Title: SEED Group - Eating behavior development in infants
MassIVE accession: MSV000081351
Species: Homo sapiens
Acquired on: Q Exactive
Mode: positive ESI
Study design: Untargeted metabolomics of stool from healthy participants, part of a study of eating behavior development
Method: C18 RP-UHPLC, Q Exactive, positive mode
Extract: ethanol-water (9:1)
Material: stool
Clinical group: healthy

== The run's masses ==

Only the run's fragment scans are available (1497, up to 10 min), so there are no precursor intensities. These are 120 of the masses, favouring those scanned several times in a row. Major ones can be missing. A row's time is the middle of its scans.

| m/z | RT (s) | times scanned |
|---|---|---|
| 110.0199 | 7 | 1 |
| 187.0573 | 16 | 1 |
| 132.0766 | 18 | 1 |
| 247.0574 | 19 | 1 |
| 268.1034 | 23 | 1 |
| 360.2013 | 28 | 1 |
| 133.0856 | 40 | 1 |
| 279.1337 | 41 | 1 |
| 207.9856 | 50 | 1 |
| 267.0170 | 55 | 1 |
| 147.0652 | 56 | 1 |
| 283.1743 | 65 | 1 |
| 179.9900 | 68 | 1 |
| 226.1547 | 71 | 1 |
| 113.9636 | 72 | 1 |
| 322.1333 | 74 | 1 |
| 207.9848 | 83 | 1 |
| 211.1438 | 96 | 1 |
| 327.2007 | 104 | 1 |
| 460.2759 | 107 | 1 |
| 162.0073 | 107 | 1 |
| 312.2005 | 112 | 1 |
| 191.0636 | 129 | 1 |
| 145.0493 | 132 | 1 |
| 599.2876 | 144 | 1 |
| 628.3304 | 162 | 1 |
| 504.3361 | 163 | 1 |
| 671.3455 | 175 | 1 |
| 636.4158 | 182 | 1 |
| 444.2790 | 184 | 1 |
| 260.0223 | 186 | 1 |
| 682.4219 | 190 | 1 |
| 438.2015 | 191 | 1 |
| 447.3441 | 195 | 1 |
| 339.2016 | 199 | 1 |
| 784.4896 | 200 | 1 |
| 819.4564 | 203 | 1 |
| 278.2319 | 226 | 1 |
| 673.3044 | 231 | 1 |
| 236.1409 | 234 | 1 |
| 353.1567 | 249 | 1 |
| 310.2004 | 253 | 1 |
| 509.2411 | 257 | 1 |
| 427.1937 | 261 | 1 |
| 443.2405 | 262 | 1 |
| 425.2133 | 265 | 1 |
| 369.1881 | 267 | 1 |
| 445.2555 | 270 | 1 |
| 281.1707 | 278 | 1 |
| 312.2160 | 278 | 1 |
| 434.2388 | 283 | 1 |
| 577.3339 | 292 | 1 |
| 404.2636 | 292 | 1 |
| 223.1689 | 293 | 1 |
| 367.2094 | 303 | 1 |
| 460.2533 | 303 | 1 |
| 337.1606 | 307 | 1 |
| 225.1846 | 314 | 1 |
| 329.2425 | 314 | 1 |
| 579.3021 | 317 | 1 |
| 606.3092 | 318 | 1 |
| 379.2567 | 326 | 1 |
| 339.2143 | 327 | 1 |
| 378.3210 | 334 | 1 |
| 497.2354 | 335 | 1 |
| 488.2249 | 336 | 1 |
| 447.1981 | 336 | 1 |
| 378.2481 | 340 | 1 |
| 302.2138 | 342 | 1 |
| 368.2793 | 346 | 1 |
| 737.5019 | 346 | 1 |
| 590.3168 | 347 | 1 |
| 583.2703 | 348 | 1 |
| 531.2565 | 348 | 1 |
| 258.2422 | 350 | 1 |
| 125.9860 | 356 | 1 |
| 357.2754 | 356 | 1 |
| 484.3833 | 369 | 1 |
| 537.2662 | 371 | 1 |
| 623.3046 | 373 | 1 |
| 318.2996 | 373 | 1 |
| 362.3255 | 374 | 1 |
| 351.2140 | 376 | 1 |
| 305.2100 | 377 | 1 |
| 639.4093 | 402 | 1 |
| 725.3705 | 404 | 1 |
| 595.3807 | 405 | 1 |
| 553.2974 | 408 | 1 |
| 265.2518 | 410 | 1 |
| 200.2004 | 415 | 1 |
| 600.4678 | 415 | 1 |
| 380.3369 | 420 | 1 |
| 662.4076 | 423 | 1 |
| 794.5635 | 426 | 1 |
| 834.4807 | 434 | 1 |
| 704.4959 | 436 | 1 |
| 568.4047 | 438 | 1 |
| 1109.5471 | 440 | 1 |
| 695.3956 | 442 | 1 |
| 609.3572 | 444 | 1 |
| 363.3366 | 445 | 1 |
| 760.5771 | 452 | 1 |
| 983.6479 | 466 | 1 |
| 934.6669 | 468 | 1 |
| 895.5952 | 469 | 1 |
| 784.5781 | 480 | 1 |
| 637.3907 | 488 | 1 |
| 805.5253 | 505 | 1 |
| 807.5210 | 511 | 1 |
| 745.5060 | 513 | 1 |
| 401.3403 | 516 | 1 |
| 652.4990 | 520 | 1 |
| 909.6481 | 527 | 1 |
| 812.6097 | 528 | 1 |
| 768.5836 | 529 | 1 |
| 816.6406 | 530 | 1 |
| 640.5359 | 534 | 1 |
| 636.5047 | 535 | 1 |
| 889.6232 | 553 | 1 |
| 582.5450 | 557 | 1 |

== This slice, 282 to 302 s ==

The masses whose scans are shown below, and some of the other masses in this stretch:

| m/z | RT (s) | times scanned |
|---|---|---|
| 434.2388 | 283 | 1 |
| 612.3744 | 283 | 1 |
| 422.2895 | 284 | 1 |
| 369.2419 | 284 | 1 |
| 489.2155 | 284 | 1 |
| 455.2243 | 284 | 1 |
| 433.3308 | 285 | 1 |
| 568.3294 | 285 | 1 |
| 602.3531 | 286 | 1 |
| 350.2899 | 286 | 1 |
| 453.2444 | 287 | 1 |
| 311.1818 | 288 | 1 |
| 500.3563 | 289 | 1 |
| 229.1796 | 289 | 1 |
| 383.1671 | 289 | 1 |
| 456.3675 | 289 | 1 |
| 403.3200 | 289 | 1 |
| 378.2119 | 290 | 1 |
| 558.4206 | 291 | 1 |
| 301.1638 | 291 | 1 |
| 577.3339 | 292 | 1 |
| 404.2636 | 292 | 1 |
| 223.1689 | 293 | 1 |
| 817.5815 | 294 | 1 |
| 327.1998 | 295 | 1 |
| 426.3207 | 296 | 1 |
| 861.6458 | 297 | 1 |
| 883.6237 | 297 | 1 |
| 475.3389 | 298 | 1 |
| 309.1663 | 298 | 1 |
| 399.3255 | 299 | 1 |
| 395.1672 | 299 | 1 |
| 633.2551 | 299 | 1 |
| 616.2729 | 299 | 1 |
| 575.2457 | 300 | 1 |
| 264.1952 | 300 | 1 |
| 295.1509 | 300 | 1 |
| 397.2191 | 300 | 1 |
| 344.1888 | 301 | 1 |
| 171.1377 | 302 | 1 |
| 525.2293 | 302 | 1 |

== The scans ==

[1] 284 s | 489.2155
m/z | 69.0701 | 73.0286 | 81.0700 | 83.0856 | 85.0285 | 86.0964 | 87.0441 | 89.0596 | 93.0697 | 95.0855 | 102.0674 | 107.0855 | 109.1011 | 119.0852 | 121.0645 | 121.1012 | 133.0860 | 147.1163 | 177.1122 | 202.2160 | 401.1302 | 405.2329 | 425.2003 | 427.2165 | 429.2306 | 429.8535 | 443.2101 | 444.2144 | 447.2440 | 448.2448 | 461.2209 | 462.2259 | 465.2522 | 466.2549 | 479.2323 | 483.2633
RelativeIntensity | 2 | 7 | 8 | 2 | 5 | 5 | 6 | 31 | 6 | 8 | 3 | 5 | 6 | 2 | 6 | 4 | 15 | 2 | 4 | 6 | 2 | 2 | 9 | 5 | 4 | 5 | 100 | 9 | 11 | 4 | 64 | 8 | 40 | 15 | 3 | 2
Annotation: Tentative composition C24H33N4O5S+.
Annotated peaks: 73.0286 = C3H5O2+; 81.0700 = C6H9+; 85.0285 = C4H5O2+; 86.0964 = C5H12N+; 87.0441 = C4H7O2+; 93.0697 = C7H9+; 95.0855 = C7H11+; 107.0855 = C8H11+; 109.1011 = C8H13+; 121.0645 = C8H9O+; 121.1012 = C9H13+; 425.2003 = C23H29N4O2S+ (loss of CH2O2 + H2O); 427.2165 = C23H31N4O2S+ (loss of CH2O3); 443.2101 = C23H31N4O3S+ (loss of CH2O2); 461.2209 = C23H33N4O4S+ (loss of CO)

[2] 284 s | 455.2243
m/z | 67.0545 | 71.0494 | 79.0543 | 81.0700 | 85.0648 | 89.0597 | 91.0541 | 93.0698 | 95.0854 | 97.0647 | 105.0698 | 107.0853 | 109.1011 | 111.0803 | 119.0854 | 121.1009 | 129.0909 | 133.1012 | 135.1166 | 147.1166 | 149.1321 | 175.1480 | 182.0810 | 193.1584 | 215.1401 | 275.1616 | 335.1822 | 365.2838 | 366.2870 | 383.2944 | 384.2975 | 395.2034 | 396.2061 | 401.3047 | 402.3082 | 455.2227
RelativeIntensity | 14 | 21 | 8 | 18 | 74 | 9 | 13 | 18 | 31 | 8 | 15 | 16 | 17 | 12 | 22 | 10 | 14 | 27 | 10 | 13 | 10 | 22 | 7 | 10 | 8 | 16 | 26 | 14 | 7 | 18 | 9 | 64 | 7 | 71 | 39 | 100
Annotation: Ion C21H36NaO9+, likely [M+Na]+ of C21H36O9; structure open.
Annotated peaks: 67.0545 = C5H7+; 71.0494 = C4H7O+; 79.0543 = C6H7+; 81.0700 = C6H9+; 85.0648 = C5H9O+; 89.0597 = C4H9O2+; 91.0541 = C7H7+; 93.0698 = C7H9+; 95.0854 = C7H11+; 97.0647 = C6H9O+; 105.0698 = C8H9+; 107.0853 = C8H11+; 109.1011 = C8H13+; 111.0803 = C7H11O+; 119.0854 = C9H11+; 121.1009 = C9H13+; 129.0909 = C7H13O2+; 135.1166 = C10H15+; 147.1166 = C11H15+; 149.1321 = C11H17+; 175.1480 = C13H19+; 193.1584 = C13H21O+; 215.1401 = C13H20NaO+; 275.1616 = C15H24NaO3+ (loss of C6H12O6); 335.1822 = C17H28NaO5+ (loss of C4H8O4); 395.2034 = C19H32NaO7+ (loss of C2H4O2); 455.2227 = C21H36NaO9+ precursor

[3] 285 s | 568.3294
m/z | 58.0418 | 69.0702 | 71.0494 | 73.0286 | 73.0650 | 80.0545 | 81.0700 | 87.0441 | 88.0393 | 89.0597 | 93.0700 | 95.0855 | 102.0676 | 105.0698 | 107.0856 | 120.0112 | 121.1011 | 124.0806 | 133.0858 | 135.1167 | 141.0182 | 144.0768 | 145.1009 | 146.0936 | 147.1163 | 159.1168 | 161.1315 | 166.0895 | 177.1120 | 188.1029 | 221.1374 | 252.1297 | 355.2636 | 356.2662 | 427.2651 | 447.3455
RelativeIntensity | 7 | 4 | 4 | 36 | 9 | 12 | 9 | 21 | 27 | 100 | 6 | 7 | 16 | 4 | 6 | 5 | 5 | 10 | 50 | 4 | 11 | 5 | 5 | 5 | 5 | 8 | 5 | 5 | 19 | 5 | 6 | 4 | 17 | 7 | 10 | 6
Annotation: Formula candidates: C30H50NO7S+ 0.33. Low-mass fragments fit 161.1315 C12H17+, 159.1168 C12H15+, 121.1011 C9H13+, 107.0856 C8H11+, 95.0855 C7H11+, 93.0700 C7H9+, 89.0597 C4H9O2+, 88.0393 C3H6NO2+, 87.0441 C4H7O2+, 81.0700 C6H9+, 73.0650 C4H9O+, 73.0286 C3H5O2+. Often a marker: 89.0597 (polyethylene glycol unit); isomers are possible.

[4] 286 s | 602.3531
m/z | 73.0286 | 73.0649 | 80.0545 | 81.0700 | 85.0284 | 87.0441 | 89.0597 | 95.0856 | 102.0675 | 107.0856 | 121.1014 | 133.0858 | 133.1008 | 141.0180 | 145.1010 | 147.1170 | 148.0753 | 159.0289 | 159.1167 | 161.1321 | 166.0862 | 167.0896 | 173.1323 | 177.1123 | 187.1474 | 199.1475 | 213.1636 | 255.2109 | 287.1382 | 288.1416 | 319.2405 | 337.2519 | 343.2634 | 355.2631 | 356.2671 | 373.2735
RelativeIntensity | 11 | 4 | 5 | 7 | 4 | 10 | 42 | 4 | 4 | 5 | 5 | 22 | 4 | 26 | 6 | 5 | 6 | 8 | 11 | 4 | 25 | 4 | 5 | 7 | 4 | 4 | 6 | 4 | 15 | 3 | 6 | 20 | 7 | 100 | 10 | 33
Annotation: The ion is C30H52NO11+. Class: Steroids and steroid derivatives.
Annotated peaks: 73.0286 = C3H5O2+; 81.0700 = C6H9+; 87.0441 = C4H7O2+; 89.0597 = C4H9O2+; 95.0856 = C7H11+; 107.0856 = C8H11+; 121.1014 = C9H13+; 141.0180 = C6H5O4+; 145.1010 = C11H13+; 147.1170 = C11H15+; 159.0289 = C6H7O5+; 159.1167 = C12H15+; 161.1321 = C12H17+; 166.0862 = C9H12NO2+; 173.1323 = C13H17+; 177.1123 = C8H17O4+; 213.1636 = C16H21+; 319.2405 = C24H31+; 343.2634 = C23H35O2+; 373.2735 = C24H37O3+

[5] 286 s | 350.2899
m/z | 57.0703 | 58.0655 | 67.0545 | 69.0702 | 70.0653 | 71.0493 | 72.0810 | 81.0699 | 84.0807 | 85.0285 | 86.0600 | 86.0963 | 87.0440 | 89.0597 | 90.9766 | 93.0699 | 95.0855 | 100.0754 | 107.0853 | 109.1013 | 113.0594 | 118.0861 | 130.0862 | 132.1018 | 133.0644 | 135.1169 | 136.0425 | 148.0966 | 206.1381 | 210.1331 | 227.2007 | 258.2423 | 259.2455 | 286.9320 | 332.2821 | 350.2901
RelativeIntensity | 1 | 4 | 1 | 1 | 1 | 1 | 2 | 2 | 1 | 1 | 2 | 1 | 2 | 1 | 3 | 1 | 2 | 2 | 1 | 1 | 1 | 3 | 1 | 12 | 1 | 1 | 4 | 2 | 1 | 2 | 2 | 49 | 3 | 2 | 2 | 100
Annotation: Ion C18H40NO5+, likely [M]+ of C18H40NO5; structure open.
Annotated peaks: 58.0655 = C3H8N+; 72.0810 = C4H10N+; 118.0861 = C5H12NO2+; 132.1018 = C6H14NO2+; 210.1331 = C8H20NO5+ (loss of C10H20); 258.2423 = C15H32NO2+ (loss of C3H8O3); 350.2901 = C18H40NO5+ precursor
Possible structures for C18H40NO5 [M]+ (probability): 18% CCCCCCCCCC[N+](CCO)(CC(O)CO)CC(O)CO (in silico); 82% something else

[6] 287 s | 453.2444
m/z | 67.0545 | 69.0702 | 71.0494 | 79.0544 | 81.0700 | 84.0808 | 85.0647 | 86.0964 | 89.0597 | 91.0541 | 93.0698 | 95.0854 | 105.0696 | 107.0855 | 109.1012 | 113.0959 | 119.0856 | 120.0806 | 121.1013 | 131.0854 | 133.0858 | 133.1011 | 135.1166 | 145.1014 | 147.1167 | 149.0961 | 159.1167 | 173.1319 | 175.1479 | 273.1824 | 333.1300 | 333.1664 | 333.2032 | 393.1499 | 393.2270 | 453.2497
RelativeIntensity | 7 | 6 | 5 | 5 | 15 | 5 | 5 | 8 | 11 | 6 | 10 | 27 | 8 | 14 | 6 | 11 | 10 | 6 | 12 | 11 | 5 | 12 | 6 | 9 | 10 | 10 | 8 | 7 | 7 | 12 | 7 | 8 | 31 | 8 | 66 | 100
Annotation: Neutral losses: C6H12O6 to 273.1824. Low-mass fragments fit 173.1319 C13H17+, 159.1167 C12H15+, 149.0961 C10H13O+, 147.1167 C11H15+, 145.1014 C11H13+, 135.1166 C10H15+, 131.0854 C10H11+, 121.1013 C9H13+, 120.0806 C8H10N+, 119.0856 C9H11+, 109.1012 C8H13+, 107.0855 C8H11+, 105.0696 C8H9+, 95.0854 C7H11+, 93.0698 C7H9+, 91.0541 C7H7+, 89.0597 C4H9O2+, 86.0964 C5H12N+, 84.0808 C5H10N+, 81.0700 C6H9+, 79.0544 C6H7+, 71.0494 C4H7O+, 69.0702 C5H9+, 67.0545 C5H7+. Often a marker: 89.0597 (polyethylene glycol unit); isomers are possible.

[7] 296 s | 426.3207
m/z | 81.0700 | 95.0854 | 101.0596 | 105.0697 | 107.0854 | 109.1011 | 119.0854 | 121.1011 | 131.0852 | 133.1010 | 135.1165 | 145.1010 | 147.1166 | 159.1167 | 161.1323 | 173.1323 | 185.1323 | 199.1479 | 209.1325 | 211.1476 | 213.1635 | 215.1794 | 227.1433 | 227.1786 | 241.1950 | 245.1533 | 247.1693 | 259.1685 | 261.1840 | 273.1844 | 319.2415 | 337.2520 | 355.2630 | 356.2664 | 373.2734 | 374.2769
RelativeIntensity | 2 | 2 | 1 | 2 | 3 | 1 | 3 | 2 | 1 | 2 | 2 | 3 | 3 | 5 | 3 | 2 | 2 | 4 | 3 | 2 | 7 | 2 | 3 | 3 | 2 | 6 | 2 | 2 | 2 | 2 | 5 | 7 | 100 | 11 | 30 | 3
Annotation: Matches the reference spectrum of cholic acid. Formula C24H40O5, ion [M+NH4]+, structure CC(CCC(=O)O)C1CCC2C3C(O)CC4CC(O)CCC4(C)C3CC(O)C12C. Class: Lipids and lipid-like molecules / Steroids and steroid derivatives.
Annotated peaks: 81.0700 = C6H9+; 95.0854 = C7H11+; 101.0596 = C5H9O2+; 105.0697 = C8H9+; 107.0854 = C8H11+; 109.1011 = C8H13+; 119.0854 = C9H11+; 121.1011 = C9H13+; 131.0852 = C10H11+; 145.1010 = C11H13+; 147.1166 = C11H15+; 159.1167 = C12H15+; 161.1323 = C12H17+; 173.1323 = C13H17+; 185.1323 = C14H17+; 199.1479 = C15H19+; 209.1325 = C16H17+; 211.1476 = C16H19+; 213.1635 = C16H21+; 215.1794 = C16H23+; 227.1433 = C16H19O+; 227.1786 = C17H23+; 337.2520 = C24H33O+; 355.2630 = C24H35O2+; 373.2734 = C24H37O3+ (loss of 2 H2O + NH3)

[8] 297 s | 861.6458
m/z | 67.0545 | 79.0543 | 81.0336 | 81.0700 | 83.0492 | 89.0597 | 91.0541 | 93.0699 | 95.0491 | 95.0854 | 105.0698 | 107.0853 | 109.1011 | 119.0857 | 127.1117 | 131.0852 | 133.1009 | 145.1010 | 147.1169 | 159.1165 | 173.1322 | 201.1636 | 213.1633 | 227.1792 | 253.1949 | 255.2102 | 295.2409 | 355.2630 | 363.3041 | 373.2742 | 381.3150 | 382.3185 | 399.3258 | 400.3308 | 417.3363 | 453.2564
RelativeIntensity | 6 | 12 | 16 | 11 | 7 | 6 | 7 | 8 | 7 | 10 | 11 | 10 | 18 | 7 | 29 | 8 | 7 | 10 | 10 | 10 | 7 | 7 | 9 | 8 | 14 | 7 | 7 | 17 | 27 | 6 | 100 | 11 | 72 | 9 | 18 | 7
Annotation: Low-mass fragments fit 173.1322 C13H17+, 159.1165 C12H15+, 147.1169 C11H15+, 145.1010 C11H13+, 131.0852 C10H11+, 119.0857 C9H11+, 109.1011 C8H13+, 107.0853 C8H11+, 105.0698 C8H9+, 95.0854 C7H11+, 93.0699 C7H9+, 91.0541 C7H7+, 89.0597 C4H9O2+, 83.0492 C5H7O+, 81.0700 C6H9+, 81.0336 C5H5O+, 79.0543 C6H7+, 67.0545 C5H7+.

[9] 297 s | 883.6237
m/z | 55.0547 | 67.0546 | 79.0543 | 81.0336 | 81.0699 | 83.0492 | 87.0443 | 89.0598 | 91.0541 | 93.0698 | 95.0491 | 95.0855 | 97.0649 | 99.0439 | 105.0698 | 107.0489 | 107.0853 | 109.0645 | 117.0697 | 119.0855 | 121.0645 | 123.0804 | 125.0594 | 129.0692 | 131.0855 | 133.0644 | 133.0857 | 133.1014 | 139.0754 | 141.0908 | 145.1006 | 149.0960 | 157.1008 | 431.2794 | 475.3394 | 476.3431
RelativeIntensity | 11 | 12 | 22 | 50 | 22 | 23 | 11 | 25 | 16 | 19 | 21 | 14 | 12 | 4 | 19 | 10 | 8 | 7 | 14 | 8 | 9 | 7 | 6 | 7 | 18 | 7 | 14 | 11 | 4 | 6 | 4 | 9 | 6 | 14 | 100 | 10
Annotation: Low-mass fragments fit 157.1008 C12H13+, 131.0855 C10H11+, 129.0692 C10H9+, 119.0855 C9H11+, 117.0697 C9H9+, 107.0853 C8H11+, 105.0698 C8H9+, 97.0649 C6H9O+, 95.0855 C7H11+, 95.0491 C6H7O+, 93.0698 C7H9+, 91.0541 C7H7+, 89.0598 C4H9O2+, 87.0443 C4H7O2+, 83.0492 C5H7O+, 81.0699 C6H9+, 81.0336 C5H5O+, 79.0543 C6H7+, 67.0546 C5H7+, 55.0547 C4H7+. Often a marker: 91.0541 (benzyl or tropylium), 89.0598 (polyethylene glycol unit); isomers are possible.

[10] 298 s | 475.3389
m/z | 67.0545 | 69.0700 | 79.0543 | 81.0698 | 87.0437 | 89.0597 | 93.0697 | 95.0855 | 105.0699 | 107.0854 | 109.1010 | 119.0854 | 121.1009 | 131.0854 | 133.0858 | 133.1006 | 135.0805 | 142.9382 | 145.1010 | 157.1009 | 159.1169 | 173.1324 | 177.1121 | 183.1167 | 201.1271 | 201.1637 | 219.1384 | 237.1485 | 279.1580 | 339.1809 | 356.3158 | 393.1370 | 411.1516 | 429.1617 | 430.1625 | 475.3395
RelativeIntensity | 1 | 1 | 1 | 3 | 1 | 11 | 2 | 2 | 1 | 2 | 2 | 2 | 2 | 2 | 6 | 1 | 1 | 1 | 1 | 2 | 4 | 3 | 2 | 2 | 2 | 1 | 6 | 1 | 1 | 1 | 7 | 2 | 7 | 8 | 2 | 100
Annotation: Ion C27H48NaO5+, likely [M+Na]+ of C27H48O5; structure open.
Annotated peaks: 67.0545 = C5H7+; 69.0700 = C5H9+; 79.0543 = C6H7+; 81.0698 = C6H9+; 87.0437 = C4H7O2+; 93.0697 = C7H9+; 95.0855 = C7H11+; 105.0699 = C8H9+; 107.0854 = C8H11+; 109.1010 = C8H13+; 119.0854 = C9H11+; 121.1009 = C9H13+; 131.0854 = C10H11+; 135.0805 = C9H11O+; 145.1010 = C11H13+; 157.1009 = C12H13+; 159.1169 = C12H15+; 173.1324 = C13H17+; 183.1167 = C14H15+; 201.1271 = C14H17O+; 201.1637 = C15H21+; 219.1384 = C14H19O2+; 237.1485 = C14H21O3+; 475.3395 = C27H48NaO5+ precursor

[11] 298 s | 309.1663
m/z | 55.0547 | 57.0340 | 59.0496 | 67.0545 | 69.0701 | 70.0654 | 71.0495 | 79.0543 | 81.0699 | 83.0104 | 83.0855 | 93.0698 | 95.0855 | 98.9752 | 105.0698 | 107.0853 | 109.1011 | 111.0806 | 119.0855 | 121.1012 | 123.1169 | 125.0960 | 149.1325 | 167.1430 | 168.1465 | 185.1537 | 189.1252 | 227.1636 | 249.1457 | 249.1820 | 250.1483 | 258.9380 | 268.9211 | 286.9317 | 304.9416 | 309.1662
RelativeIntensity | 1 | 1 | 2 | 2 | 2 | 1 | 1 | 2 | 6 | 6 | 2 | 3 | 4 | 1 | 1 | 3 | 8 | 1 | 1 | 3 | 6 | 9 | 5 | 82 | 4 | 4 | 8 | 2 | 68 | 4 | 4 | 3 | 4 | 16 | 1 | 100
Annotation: Tentative composition C15H26NaO5+. This scan alone may not settle the call.
Annotated peaks: 81.0699 = C6H9+; 83.0104 = C2H4NaO2+; 95.0855 = C7H11+; 107.0853 = C8H11+; 109.1011 = C8H13+; 123.1169 = C9H15+ (loss of C6H11NaO5); 125.0960 = C8H13O+ (loss of C7H13NaO4); 149.1325 = C11H17+ (loss of C4H9NaO5); 167.1430 = C11H19O+ (loss of C4H7NaO4); 185.1537 = C11H21O2+ (loss of C4H5NaO3); 189.1252 = C11H18NaO+ (loss of C4H8O4); 249.1457 = C13H22NaO3+ (loss of C2H4O2); 309.1662 = C15H26NaO5+ precursor

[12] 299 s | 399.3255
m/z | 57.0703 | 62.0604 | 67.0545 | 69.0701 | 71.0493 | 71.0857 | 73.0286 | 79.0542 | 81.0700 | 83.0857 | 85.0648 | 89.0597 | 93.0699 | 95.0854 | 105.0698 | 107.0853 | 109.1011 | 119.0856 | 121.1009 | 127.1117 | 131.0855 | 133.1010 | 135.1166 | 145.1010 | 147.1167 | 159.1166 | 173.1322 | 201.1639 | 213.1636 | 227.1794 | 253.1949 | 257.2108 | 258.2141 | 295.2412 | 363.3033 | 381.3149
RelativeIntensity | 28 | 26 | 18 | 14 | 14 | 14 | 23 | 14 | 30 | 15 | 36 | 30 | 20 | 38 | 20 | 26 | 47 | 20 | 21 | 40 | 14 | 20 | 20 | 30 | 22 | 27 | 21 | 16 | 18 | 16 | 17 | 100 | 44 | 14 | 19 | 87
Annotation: Neutral losses: H2O to 381.3149, 2 H2O to 363.3033. Low-mass fragments fit 173.1322 C13H17+, 159.1166 C12H15+, 147.1167 C11H15+, 145.1010 C11H13+, 135.1166 C10H15+, 131.0855 C10H11+, 121.1009 C9H13+, 119.0856 C9H11+, 109.1011 C8H13+, 107.0853 C8H11+, 105.0698 C8H9+, 95.0854 C7H11+, 93.0699 C7H9+, 89.0597 C4H9O2+, 85.0648 C5H9O+, 83.0857 C6H11+, 81.0700 C6H9+, 79.0542 C6H7+, 73.0286 C3H5O2+, 71.0857 C5H11+, 71.0493 C4H7O+, 69.0701 C5H9+, 67.0545 C5H7+, 62.0604 C2H8NO+, 57.0703 C4H9+. Often a marker: 89.0597 (polyethylene glycol unit); isomers are possible.

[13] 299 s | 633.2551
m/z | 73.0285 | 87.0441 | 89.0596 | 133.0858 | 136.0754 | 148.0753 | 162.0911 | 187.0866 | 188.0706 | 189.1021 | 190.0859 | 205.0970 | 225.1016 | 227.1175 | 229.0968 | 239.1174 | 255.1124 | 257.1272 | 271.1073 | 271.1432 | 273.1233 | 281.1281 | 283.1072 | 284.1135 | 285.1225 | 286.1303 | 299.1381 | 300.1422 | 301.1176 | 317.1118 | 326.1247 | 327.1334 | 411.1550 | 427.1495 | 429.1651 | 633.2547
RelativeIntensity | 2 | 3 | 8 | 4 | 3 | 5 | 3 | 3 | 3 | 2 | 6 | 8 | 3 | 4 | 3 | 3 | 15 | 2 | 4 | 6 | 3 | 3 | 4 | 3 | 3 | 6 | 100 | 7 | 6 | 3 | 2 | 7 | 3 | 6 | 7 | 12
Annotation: Tentative composition C33H37N4O9+.
Annotated peaks: 148.0753 = C9H10NO+; 190.0859 = C11H12NO2+; 205.0970 = C11H13N2O2+; 255.1124 = C15H15N2O2+; 271.1073 = C15H15N2O3+; 271.1432 = C16H19N2O2+; 299.1381 = C17H19N2O3+; 301.1176 = C16H17N2O4+; 327.1334 = C18H19N2O4+; 427.1495 = C22H23N2O7+; 429.1651 = C22H25N2O7+; 633.2547 = C33H37N4O9+ precursor

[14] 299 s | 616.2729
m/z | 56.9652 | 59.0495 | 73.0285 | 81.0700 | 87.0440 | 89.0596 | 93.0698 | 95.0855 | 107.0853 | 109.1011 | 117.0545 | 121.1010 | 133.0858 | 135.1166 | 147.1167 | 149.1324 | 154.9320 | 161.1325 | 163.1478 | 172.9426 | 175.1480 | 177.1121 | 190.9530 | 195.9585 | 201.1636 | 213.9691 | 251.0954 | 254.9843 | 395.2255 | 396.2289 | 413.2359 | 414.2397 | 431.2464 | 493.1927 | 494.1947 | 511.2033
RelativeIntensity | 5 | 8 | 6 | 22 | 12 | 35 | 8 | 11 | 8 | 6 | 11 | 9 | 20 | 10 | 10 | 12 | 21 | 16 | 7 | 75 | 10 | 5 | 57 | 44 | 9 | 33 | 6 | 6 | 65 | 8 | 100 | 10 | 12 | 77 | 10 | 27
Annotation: Low-mass fragments fit 163.1478 C12H19+, 161.1325 C12H17+, 149.1324 C11H17+, 147.1167 C11H15+, 135.1166 C10H15+, 121.1010 C9H13+, 117.0545 C5H9O3+, 109.1011 C8H13+, 107.0853 C8H11+, 95.0855 C7H11+, 93.0698 C7H9+, 89.0596 C4H9O2+, 87.0440 C4H7O2+, 81.0700 C6H9+, 73.0285 C3H5O2+, 59.0495 C3H7O+. Often a marker: 89.0596 (polyethylene glycol unit); isomers are possible.

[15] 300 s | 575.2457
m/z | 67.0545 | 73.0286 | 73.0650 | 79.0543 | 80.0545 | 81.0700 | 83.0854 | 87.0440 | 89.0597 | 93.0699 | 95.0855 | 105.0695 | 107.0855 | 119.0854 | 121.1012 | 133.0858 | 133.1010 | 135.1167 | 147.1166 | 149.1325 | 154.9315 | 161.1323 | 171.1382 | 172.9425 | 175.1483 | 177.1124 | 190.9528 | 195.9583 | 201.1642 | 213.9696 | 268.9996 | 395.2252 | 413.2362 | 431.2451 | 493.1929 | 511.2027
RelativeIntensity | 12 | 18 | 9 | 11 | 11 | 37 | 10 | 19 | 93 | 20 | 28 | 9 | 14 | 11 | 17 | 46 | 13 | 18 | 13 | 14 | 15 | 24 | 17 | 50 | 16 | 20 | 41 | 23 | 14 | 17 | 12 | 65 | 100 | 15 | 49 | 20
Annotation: Low-mass fragments fit 171.1382 C10H19O2+, 161.1323 C12H17+, 149.1325 C11H17+, 147.1166 C11H15+, 135.1167 C10H15+, 121.1012 C9H13+, 119.0854 C9H11+, 107.0855 C8H11+, 105.0695 C8H9+, 95.0855 C7H11+, 93.0699 C7H9+, 89.0597 C4H9O2+, 87.0440 C4H7O2+, 83.0854 C6H11+, 81.0700 C6H9+, 79.0543 C6H7+, 73.0650 C4H9O+, 73.0286 C3H5O2+, 67.0545 C5H7+. Often a marker: 89.0597 (polyethylene glycol unit); isomers are possible.

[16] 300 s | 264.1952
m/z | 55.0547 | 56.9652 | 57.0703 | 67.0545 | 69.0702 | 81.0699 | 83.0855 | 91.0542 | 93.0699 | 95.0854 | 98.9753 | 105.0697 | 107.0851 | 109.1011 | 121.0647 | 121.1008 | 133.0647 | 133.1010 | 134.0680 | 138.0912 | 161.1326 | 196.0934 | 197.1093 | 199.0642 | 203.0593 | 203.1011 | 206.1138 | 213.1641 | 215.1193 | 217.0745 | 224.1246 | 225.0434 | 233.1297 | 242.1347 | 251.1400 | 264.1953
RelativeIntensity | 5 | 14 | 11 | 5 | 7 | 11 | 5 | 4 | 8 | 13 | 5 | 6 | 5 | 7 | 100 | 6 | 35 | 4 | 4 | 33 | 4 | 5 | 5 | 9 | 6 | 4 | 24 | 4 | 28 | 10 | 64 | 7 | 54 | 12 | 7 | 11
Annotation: Likely N-[2-(4-hydroxyphenyl)ethyl]octanamide, CCCCCCCC(=O)NCCc1ccc(O)cc1 (C16H25NO2, [M+H]+). Class: Phenols.
Annotated peaks: 55.0547 = C4H7+; 57.0703 = C4H9+; 67.0545 = C5H7+ (loss of C11H19NO2); 69.0702 = C5H9+ (loss of C11H17NO2); 81.0699 = C6H9+ (loss of C10H17NO2); 83.0855 = C6H11+ (loss of C10H15NO2); 93.0699 = C7H9+ (loss of C9H17NO2); 95.0854 = C7H11+ (loss of C9H15NO2); 105.0697 = C8H9+ (loss of C8H17NO2); 107.0851 = C8H11+ (loss of C8H15NO2); 109.1011 = C8H13+ (loss of C8H13NO2); 121.0647 = C8H9O+ (loss of C8H17NO); 121.1008 = C9H13+ (loss of C7H13NO2); 133.0647 = C9H9O+ (loss of C7H17NO); 138.0912 = C8H12NO+ (loss of C8H14O); 264.1953 = C16H26NO2+ precursor
Possible structures for C16H25NO2 [M+H]+ (probability): 75% N-[2-(4-hydroxyphenyl)ethyl]octanamide, CCCCCCCC(=O)NCCc1ccc(O)cc1; 25% something else

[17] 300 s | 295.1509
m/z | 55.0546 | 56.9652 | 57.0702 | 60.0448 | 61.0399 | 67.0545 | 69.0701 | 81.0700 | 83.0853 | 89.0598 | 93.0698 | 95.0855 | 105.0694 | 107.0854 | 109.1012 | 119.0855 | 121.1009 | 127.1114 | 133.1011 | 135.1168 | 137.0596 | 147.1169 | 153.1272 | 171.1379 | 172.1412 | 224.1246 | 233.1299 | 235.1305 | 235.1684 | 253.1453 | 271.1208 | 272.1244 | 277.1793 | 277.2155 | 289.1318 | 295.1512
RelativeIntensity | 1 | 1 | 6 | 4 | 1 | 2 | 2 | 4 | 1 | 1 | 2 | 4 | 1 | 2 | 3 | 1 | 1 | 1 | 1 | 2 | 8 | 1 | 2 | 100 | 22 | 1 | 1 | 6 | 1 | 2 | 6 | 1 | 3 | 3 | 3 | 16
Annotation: Ion C14H24NaO5+, likely [M+Na]+ of C14H24O5; structure open. This scan alone may not settle the call.
Annotated peaks: 57.0702 = C4H9+; 137.0596 = C8H9O2+; 171.1379 = C10H19O2+ (loss of C4H5NaO3); 235.1305 = C12H20NaO3+ (loss of C2H4O2); 295.1512 = C14H24NaO5+ precursor

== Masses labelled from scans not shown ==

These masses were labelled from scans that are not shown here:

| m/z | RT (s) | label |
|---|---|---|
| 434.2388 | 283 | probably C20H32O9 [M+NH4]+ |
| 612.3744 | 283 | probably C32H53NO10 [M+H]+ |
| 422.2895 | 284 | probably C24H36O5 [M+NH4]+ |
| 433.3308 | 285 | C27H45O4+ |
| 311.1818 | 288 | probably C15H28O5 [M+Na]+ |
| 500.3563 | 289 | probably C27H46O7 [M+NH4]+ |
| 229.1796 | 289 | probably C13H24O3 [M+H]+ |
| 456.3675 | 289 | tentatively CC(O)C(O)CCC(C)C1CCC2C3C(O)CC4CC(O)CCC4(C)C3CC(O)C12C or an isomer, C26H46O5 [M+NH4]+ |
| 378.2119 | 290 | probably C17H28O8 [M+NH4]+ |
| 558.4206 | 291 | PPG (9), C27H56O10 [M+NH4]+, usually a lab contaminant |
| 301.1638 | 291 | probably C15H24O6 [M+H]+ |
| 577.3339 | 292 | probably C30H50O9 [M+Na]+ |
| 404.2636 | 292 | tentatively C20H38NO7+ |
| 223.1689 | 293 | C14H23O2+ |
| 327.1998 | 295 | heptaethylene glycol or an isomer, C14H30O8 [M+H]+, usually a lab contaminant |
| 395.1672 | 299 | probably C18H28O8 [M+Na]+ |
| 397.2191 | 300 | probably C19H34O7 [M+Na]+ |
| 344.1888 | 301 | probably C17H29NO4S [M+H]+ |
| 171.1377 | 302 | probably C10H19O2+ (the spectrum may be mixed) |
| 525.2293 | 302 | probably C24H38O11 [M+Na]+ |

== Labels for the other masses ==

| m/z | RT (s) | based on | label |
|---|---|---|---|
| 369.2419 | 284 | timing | probably [M+H-2H2O]+ of the molecule that gives 422.2895 (C24H36O5) |
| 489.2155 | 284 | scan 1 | tentatively C24H33N4O5S+ |
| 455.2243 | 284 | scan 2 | probably C21H36O9 [M+Na]+ |
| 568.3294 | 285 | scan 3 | unknown |
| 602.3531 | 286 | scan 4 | C30H52NO11+ |
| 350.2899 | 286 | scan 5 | probably C18H40NO5 [M]+ |
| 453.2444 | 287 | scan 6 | unknown |
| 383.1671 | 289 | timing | probably [M+Na]+ of the molecule that gives 378.2119 (C17H28O8) |
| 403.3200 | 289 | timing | probably [M+H-2H2O]+ of the molecule that gives 456.3675 (C26H46O5) |
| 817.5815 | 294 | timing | probably [2M+H]+ of the molecule that gives 426.3207 (putatively cholic acid) |
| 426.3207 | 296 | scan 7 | putatively cholic acid, C24H40O5 [M+NH4]+ |
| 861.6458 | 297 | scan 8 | unknown |
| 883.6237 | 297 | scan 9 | unknown |
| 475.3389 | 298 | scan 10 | probably C27H48O5 [M+Na]+ |
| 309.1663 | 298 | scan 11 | tentatively C15H26NaO5+ |
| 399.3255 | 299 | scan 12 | unknown |
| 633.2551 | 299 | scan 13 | tentatively C33H37N4O9+ |
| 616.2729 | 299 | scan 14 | unknown |
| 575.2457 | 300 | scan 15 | unknown |
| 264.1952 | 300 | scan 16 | likely N-[2-(4-hydroxyphenyl)ethyl]octanamide, C16H25NO2 [M+H]+ |
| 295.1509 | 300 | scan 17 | probably C14H24O5 [M+Na]+ |

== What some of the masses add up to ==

- At 284 s, 2 masses probably come from one molecule, C24H36O5: 422.2895 [M+NH4]+ and 369.2419 [M+H-2H2O]+.
- At 289 s, 2 masses probably come from one molecule, tentatively CC(O)C(O)CCC(C)C1CCC2C3C(O)CC4CC(O)CCC4(C)C3CC(O)C12C or an isomer (C26H46O5): 456.3675 [M+NH4]+ and 403.3200 [M+H-2H2O]+.
- At 290 s, 2 masses probably come from one molecule, C17H28O8: 378.2119 [M+NH4]+ and 383.1671 [M+Na]+.
- At 296 s, 2 masses probably come from one molecule, putatively cholic acid (C24H40O5): 426.3207 [M+NH4]+ and 817.5815 [2M+H]+.